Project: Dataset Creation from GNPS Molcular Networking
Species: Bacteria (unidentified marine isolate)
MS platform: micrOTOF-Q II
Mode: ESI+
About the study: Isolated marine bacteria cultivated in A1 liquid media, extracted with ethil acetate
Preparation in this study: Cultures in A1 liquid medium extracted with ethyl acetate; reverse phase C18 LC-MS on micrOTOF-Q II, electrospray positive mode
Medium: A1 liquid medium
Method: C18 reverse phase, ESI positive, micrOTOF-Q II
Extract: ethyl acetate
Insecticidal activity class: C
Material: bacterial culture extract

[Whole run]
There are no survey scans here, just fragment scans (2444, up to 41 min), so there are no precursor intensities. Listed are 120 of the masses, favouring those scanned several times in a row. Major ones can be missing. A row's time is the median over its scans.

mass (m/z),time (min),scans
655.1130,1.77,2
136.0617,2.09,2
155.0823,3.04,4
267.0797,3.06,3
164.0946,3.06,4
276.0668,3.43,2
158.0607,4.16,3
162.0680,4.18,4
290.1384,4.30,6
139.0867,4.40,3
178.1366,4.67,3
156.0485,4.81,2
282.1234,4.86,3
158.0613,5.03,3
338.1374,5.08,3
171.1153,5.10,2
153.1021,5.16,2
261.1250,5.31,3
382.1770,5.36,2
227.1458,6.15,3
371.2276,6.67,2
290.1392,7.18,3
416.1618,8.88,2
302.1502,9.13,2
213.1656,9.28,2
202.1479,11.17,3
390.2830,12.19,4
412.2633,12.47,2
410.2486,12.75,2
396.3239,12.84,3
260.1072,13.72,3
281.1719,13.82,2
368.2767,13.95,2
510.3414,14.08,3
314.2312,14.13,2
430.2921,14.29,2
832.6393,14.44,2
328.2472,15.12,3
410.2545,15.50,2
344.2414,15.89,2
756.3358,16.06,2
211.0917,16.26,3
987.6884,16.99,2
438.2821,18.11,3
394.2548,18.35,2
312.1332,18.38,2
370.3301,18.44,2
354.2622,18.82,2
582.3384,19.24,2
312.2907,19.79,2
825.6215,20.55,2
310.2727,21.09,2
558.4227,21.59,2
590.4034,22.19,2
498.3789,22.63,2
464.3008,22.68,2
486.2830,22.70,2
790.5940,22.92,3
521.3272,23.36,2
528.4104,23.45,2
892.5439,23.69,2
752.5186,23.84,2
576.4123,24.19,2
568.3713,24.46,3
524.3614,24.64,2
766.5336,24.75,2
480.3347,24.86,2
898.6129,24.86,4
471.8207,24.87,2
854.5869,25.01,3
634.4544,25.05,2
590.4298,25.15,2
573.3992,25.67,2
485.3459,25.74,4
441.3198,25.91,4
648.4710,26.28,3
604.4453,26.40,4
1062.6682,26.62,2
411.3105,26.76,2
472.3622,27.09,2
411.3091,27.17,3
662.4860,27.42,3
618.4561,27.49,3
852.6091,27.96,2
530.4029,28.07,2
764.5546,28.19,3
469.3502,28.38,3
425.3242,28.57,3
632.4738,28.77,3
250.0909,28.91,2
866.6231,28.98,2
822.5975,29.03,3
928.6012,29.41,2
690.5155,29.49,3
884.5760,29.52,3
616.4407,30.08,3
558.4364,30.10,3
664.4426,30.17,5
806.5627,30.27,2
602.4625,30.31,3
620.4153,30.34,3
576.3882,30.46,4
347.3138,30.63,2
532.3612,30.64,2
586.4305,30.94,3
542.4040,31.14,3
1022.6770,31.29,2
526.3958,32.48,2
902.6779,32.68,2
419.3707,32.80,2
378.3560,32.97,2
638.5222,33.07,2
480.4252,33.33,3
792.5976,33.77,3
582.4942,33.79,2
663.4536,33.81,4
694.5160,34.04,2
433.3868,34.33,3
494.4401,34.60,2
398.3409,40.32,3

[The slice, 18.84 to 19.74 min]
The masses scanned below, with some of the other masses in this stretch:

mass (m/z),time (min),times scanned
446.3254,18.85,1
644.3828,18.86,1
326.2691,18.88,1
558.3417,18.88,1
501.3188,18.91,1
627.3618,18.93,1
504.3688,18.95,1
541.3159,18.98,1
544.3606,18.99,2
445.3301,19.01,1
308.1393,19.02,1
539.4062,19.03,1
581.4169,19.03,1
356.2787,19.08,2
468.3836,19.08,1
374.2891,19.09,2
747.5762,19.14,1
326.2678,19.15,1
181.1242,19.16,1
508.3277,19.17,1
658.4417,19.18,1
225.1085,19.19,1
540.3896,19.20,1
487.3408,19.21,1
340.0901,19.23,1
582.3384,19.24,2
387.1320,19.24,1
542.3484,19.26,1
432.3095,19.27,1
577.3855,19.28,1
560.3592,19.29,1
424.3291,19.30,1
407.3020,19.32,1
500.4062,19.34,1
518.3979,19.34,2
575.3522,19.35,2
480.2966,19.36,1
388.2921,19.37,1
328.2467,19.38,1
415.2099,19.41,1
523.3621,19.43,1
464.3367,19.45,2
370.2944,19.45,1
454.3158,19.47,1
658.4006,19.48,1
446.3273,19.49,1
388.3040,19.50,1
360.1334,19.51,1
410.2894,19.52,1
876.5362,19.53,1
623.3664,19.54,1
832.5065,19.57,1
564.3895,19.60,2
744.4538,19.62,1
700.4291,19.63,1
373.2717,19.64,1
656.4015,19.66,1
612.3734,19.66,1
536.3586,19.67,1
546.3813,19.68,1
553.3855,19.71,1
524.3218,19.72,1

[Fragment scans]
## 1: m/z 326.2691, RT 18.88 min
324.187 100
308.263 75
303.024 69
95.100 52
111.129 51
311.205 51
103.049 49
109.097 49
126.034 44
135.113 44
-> Ion formula probably C19H36NO3+. This scan alone may not settle the call. Much of the strong signal is not assigned to this ion.

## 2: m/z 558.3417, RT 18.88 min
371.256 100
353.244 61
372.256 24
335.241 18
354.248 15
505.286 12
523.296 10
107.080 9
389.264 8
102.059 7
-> Ion formula probably C32H48NO7+.
Peak formulas, by exact mass:
335.241: C17H35O6+
353.244: C24H33O2+
371.256: C24H35O3+ (loss of C8H13NO4)
389.264: C24H37O4+ (loss of C8H11NO3)

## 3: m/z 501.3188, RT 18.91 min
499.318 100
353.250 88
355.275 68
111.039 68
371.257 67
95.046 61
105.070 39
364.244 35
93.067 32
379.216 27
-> No confident match or formula.

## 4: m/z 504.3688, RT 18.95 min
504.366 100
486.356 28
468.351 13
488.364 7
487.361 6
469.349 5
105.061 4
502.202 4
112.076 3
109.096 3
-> Ion formula probably C30H50NO5+.
Peak formulas, by exact mass:
112.076: C6H10NO+
486.356: C30H48NO4+ (loss of H2O)
504.366: C30H50NO5+ (precursor)

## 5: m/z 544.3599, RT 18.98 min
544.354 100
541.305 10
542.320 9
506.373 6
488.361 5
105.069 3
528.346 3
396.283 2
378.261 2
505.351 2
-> Ion formula C30H51NNaO6+; adduct and structure open. Another ion of the same compound would help confirm this.

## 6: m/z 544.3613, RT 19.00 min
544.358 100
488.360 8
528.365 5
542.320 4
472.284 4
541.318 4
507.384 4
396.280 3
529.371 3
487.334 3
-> Ion formula C30H51NNaO6+; adduct and structure open. Another ion of the same compound would help confirm this.

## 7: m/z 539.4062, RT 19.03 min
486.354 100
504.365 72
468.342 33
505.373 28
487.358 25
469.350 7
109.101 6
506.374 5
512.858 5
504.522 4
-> Likely formula C30H51NO6 ([M+NH4]+, ion C30H55N2O6+).
Peak formulas, by exact mass:
109.101: C8H13+
468.342: C30H46NO3+
469.350: C27H49O6+ (loss of C3H6N2)
486.354: C30H48NO4+ (loss of 2 H2O + NH3)
504.365: C30H50NO5+ (loss of H2O + NH3)

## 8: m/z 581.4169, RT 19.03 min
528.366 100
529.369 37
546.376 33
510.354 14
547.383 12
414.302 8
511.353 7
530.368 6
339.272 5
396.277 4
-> Ion formula probably C32H57N2O7+.
Peak formulas, by exact mass:
510.354: C32H48NO4+
511.353: C31H47N2O4+
528.366: C32H50NO5+ (loss of 2 H2O + NH3)
546.376: C32H52NO6+ (loss of H2O + NH3)

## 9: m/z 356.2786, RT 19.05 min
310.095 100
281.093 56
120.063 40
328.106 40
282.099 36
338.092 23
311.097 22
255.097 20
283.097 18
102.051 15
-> Ion formula probably C20H38NO4+. This scan alone may not settle the call. Much of the strong signal is not assigned to this ion.

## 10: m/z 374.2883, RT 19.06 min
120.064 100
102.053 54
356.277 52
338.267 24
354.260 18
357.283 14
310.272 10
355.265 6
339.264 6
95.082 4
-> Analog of Thr-C15:0 (CCCCCCCCCCCCCCC(=O)NC(C(=O)O)C(C)O); mass difference +30.0106, +CH2O. So [M+H]+ of C20H39NO5. Treat the relationship as a lead only.
Peak formulas, by exact mass:
102.053: C4H8NO2+
120.064: C4H10NO3+
310.272: C19H36NO2+ (loss of CH2O2 + H2O)
338.267: C20H36NO3+ (loss of 2 H2O)
356.277: C20H38NO4+ (loss of H2O)

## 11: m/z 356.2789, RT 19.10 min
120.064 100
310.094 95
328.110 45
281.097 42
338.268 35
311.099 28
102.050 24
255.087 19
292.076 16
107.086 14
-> Ion formula probably C20H38NO4+.

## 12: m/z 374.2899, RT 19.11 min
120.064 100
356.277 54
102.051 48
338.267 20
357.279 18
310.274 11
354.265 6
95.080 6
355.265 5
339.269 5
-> Likely formula C20H39NO5 ([M+H]+, ion C20H40NO5+).
Peak formulas, by exact mass:
120.064: C4H10NO3+
310.274: C19H36NO2+ (loss of CH2O2 + H2O)
338.267: C20H36NO3+ (loss of 2 H2O)
356.277: C20H38NO4+ (loss of H2O)

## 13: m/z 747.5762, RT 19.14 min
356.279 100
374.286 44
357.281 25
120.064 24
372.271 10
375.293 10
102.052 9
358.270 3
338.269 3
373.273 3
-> Appears at about the same time as scan 10, and the two masses fit one molecule, C20H39NO5, as [M+H]+ there and [2M+H]+ here. So this ion is probably C40H79N2O10+.
Peak formulas, by exact mass:
120.064: C4H10NO3+
356.279: C20H38NO4+
372.271: C20H38NO5+

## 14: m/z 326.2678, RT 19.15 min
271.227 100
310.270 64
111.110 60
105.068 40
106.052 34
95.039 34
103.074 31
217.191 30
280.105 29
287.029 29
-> Ion formula probably C19H36NO3+. This scan alone may not settle the call. Much of the strong signal is not assigned to this ion.

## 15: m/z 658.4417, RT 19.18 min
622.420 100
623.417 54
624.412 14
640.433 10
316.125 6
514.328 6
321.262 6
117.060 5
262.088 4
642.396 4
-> Mass differences fit 2 H2O to 622.420. Formula candidates: C31H64NO13+ 0.34.

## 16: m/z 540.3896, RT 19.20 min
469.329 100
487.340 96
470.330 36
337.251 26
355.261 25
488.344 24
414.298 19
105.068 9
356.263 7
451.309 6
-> Ion formula probably C30H54NO7+.
Peak formulas, by exact mass:
105.068: C8H9+
469.329: C30H45O4+
487.340: C30H47O5+ (loss of 2 H2O + NH3)

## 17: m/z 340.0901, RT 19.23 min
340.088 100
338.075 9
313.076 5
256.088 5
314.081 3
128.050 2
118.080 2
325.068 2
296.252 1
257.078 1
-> Mass differences fit HCN to 313.076. Formula candidates: C15H13F3N3O3+ 0.34.

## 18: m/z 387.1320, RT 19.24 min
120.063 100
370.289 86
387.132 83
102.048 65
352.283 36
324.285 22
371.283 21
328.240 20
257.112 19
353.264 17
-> No annotation.

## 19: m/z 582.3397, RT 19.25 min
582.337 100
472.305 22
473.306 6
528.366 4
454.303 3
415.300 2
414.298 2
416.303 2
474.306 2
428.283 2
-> Formula candidates: C25H54NNaO10P+ 0.12; C32H49NNaO7+ 0.09.

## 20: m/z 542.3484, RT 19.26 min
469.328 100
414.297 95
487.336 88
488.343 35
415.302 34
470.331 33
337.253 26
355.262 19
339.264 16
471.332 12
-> Mass differences fit C8H13NO5 to 339.264.

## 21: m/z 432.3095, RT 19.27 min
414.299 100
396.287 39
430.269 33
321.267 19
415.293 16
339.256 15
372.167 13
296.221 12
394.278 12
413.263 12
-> Ion formula probably C26H42NO4+.
Peak formulas, by exact mass:
296.221: C17H30NO3+ (loss of C9H12O)
396.287: C26H38NO2+ (loss of 2 H2O)
414.299: C26H40NO3+ (loss of H2O)

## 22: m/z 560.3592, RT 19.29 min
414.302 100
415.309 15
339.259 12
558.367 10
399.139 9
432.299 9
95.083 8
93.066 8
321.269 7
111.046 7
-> Ion formula probably C32H50NO7+.
Peak formulas, by exact mass:
414.302: C26H40NO3+ (loss of C6H10O4)

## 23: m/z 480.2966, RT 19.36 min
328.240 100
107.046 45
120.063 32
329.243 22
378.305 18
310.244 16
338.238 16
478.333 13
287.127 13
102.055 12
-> Low-mass fragments fit 102.055 C4H8NO2+.

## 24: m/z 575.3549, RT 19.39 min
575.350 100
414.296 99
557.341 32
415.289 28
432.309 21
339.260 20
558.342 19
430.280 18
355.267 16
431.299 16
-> Mass differences fit H2O to 557.341.

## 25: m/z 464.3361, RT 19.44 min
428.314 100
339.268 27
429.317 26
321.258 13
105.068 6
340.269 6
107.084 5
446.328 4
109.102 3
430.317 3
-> Likely CC(CCC(=O)NCCC(=O)O)C1CCC2C3CCC4CC(O)CCC4(C)C3CC(O)C12C or a close isomer (C27H45NO5, [M+H]+).
Peak formulas, by exact mass:
105.068: C8H9+
107.084: C8H11+
339.268: C24H35O+
428.314: C27H42NO3+ (loss of 2 H2O)

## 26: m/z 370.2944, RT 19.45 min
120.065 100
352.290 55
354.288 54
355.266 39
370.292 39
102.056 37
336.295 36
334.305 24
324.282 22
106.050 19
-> Ion formula C21H40NO4+; adduct and structure open.

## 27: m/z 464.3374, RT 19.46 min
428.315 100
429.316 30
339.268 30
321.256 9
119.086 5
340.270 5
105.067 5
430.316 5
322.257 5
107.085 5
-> Likely CC(CCC(=O)NCCC(=O)O)C1CCC2C3CCC4CC(O)CCC4(C)C3CC(O)C12C or a close isomer (C27H45NO5, [M+H]+).
Peak formulas, by exact mass:
107.085: C8H11+
119.086: C9H11+
321.256: C24H33+
322.257: C16H36NO5+ (loss of C11H10)
339.268: C24H35O+
428.315: C27H42NO3+ (loss of 2 H2O)

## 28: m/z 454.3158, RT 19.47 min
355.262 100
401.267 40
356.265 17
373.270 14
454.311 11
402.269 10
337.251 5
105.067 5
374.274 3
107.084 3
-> Likely formula C25H40O6 ([M+NH4]+, ion C25H44NO6+).
Ranked candidates for C25H40O6 [M+NH4]+:
CC(CCC(=O)O)C1CCC2C3C(O)CC4CC(OC=O)CCC4(C)C3CC(O)C12C (in silico) (0.08)
CC(CC(C(=O)O)C(=O)O)C1CCC2C3CCC4CC(O)CCC4(C)C3CC(O)C12C (0.06)
other (0.86)
Peak formulas, by exact mass:
337.251: C24H33O+
355.262: C24H35O2+
373.270: C24H37O3+
401.267: C25H37O4+ (loss of 2 H2O + NH3)
454.311: C25H44NO6+ (precursor)

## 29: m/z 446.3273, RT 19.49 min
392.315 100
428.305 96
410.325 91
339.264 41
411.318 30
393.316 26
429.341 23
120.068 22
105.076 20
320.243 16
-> Ion formula C27H44NO4+; adduct and structure open. Another ion of the same compound would help confirm this.

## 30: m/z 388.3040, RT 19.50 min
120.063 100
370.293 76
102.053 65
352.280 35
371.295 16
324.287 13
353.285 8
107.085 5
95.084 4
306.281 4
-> Likely formula C21H41NO5 ([M+H]+, ion C21H42NO5+). Class: Carboxylic acids and derivatives.
Peak formulas, by exact mass:
95.084: C7H11+
102.053: C4H8NO2+
107.085: C8H11+
306.281: C20H36NO+
324.287: C20H38NO2+ (loss of CH2O2 + H2O)
352.280: C21H38NO3+ (loss of 2 H2O)
370.293: C21H40NO4+ (loss of H2O)

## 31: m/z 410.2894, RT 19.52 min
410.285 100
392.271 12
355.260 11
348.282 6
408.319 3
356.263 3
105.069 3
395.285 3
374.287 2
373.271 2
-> Ion formula C21H41NNaO5+; adduct and structure open. Another ion of the same compound would help confirm this.

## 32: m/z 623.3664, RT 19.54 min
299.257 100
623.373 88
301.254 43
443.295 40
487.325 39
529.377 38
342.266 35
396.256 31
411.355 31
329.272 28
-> Mass differences fit C12H20O10 to 299.257.

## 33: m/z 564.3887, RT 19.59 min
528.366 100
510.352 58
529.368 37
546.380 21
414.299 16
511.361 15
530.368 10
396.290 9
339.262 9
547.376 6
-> Likely formula C32H53NO7 ([M+H]+, ion C32H54NO7+).
Peak formulas, by exact mass:
396.290: C19H42NO7+ (loss of C13H12)
414.299: C26H40NO3+ (loss of C6H14O4)
510.352: C32H48NO4+ (loss of 3 H2O)
511.361: C29H51O7+ (loss of C3H3N)
528.366: C32H50NO5+ (loss of 2 H2O)
546.380: C32H52NO6+ (loss of H2O)

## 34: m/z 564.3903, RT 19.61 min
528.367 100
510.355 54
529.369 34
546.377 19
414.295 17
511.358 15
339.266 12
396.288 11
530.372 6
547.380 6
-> Likely formula C32H53NO7 ([M+H]+, ion C32H54NO7+).
Peak formulas, by exact mass:
339.266: C24H35O+
510.355: C32H48NO4+ (loss of 3 H2O)
528.367: C32H50NO5+ (loss of 2 H2O)
546.377: C32H52NO6+ (loss of H2O)

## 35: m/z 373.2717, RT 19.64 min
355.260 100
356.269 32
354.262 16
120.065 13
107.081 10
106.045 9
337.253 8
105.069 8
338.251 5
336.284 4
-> Ion formula probably C24H37O3+.
Peak formulas, by exact mass:
105.069: C8H9+
337.253: C24H33O+ (loss of 2 H2O)
355.260: C24H35O2+ (loss of H2O)

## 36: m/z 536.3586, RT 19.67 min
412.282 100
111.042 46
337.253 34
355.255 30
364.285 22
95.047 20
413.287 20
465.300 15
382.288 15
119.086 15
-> Ion formula probably C30H50NO7+. Another ion of the same compound would help confirm this.
Peak formulas, by exact mass:
95.047: C6H7O+
111.042: C6H7O2+
119.086: C9H11+
364.285: C22H38NO3+ (loss of C8H12O4)
465.300: C30H41O4+

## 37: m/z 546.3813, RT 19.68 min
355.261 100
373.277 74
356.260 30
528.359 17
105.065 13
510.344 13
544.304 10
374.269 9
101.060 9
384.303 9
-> Ion formula probably C32H52NO6+. Another ion of the same compound would help confirm this.
Peak formulas, by exact mass:
101.060: C5H9O2+
355.261: C24H35O2+ (loss of C8H17NO4)
356.260: C23H34NO2+ (loss of C9H18O4)
374.269: C23H36NO3+ (loss of C9H16O3)

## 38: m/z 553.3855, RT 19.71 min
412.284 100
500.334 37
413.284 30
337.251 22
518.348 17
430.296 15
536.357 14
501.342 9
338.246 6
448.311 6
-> Ion formula probably C30H53N2O7+.
Peak formulas, by exact mass:
500.334: C30H46NO5+ (loss of 2 H2O + NH3)
518.348: C30H48NO6+ (loss of H2O + NH3)
536.357: C30H50NO7+ (loss of NH3)

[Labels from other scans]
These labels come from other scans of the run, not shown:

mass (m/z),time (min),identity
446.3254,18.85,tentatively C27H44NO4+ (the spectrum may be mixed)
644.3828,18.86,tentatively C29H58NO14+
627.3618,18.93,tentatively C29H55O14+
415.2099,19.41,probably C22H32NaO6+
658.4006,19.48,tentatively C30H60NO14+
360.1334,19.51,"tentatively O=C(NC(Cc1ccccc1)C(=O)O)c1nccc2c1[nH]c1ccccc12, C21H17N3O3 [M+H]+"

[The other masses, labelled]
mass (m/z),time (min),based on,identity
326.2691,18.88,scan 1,tentatively C19H36NO3+ (the spectrum may be mixed)
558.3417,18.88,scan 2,tentatively C32H48NO7+
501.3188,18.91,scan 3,unassigned
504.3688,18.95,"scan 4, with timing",probably [M+H-H2O]+ of the molecule that gives 539.4062 (C30H51NO6)
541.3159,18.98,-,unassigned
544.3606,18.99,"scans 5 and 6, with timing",probably [M+Na]+ of the molecule that gives 539.4062 (C30H51NO6)
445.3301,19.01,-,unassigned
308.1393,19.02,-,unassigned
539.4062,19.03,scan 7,probably C30H51NO6 [M+NH4]+
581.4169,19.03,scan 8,tentatively C32H57N2O7+
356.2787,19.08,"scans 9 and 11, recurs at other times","tentatively C20H38NO4+ (the spectrum may be mixed) (perhaps background, or a peak's tail)"
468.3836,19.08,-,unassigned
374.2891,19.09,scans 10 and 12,probably C20H39NO5 [M+H]+
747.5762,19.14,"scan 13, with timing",probably [2M+H]+ of the molecule that gives 374.2891 (C20H39NO5)
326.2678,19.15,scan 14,tentatively C19H36NO3+ (the spectrum may be mixed)
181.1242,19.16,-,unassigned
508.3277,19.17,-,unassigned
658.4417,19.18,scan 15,unassigned
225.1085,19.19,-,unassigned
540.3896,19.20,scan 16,tentatively C30H54NO7+
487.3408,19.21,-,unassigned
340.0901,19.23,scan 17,unassigned
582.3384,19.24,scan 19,unassigned
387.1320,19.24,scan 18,unassigned
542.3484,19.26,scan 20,unassigned
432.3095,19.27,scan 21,tentatively C26H42NO4+
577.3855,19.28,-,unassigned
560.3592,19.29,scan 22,tentatively C32H50NO7+
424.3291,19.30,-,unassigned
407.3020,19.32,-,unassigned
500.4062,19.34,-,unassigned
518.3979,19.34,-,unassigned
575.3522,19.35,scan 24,unassigned
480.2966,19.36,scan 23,unassigned
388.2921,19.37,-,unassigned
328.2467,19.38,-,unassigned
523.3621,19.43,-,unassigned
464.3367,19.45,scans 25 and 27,"likely CC(CCC(=O)NCCC(=O)O)C1CCC2C3CCC4CC(O)CCC4(C)C3CC(O)C12C or an isomer, C27H45NO5 [M+H]+"
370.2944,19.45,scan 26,probably C21H40NO4+
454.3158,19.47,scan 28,probably C25H40O6 [M+NH4]+
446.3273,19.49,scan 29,probably C27H44NO4+
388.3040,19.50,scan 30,probably C21H41NO5 [M+H]+
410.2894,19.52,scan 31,probably C21H41NNaO5+
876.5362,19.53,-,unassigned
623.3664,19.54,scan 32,unassigned
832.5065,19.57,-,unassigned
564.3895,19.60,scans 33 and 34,probably C32H53NO7 [M+H]+
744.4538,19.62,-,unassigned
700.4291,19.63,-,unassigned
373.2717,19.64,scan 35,tentatively C24H37O3+
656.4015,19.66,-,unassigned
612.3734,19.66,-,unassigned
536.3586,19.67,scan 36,tentatively C30H50NO7+
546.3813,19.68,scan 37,tentatively C32H52NO6+
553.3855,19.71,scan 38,tentatively C30H53N2O7+
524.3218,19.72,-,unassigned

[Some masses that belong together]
- At 19.03 min, 3 masses probably come from one molecule, C30H51NO6: 539.4062 [M+NH4]+, 544.3606 [M+Na]+ and 504.3688 [M+H-H2O]+.
- At 19.09 min, 2 masses probably come from one molecule, C20H39NO5: 374.2891 [M+H]+ and 747.5762 [2M+H]+.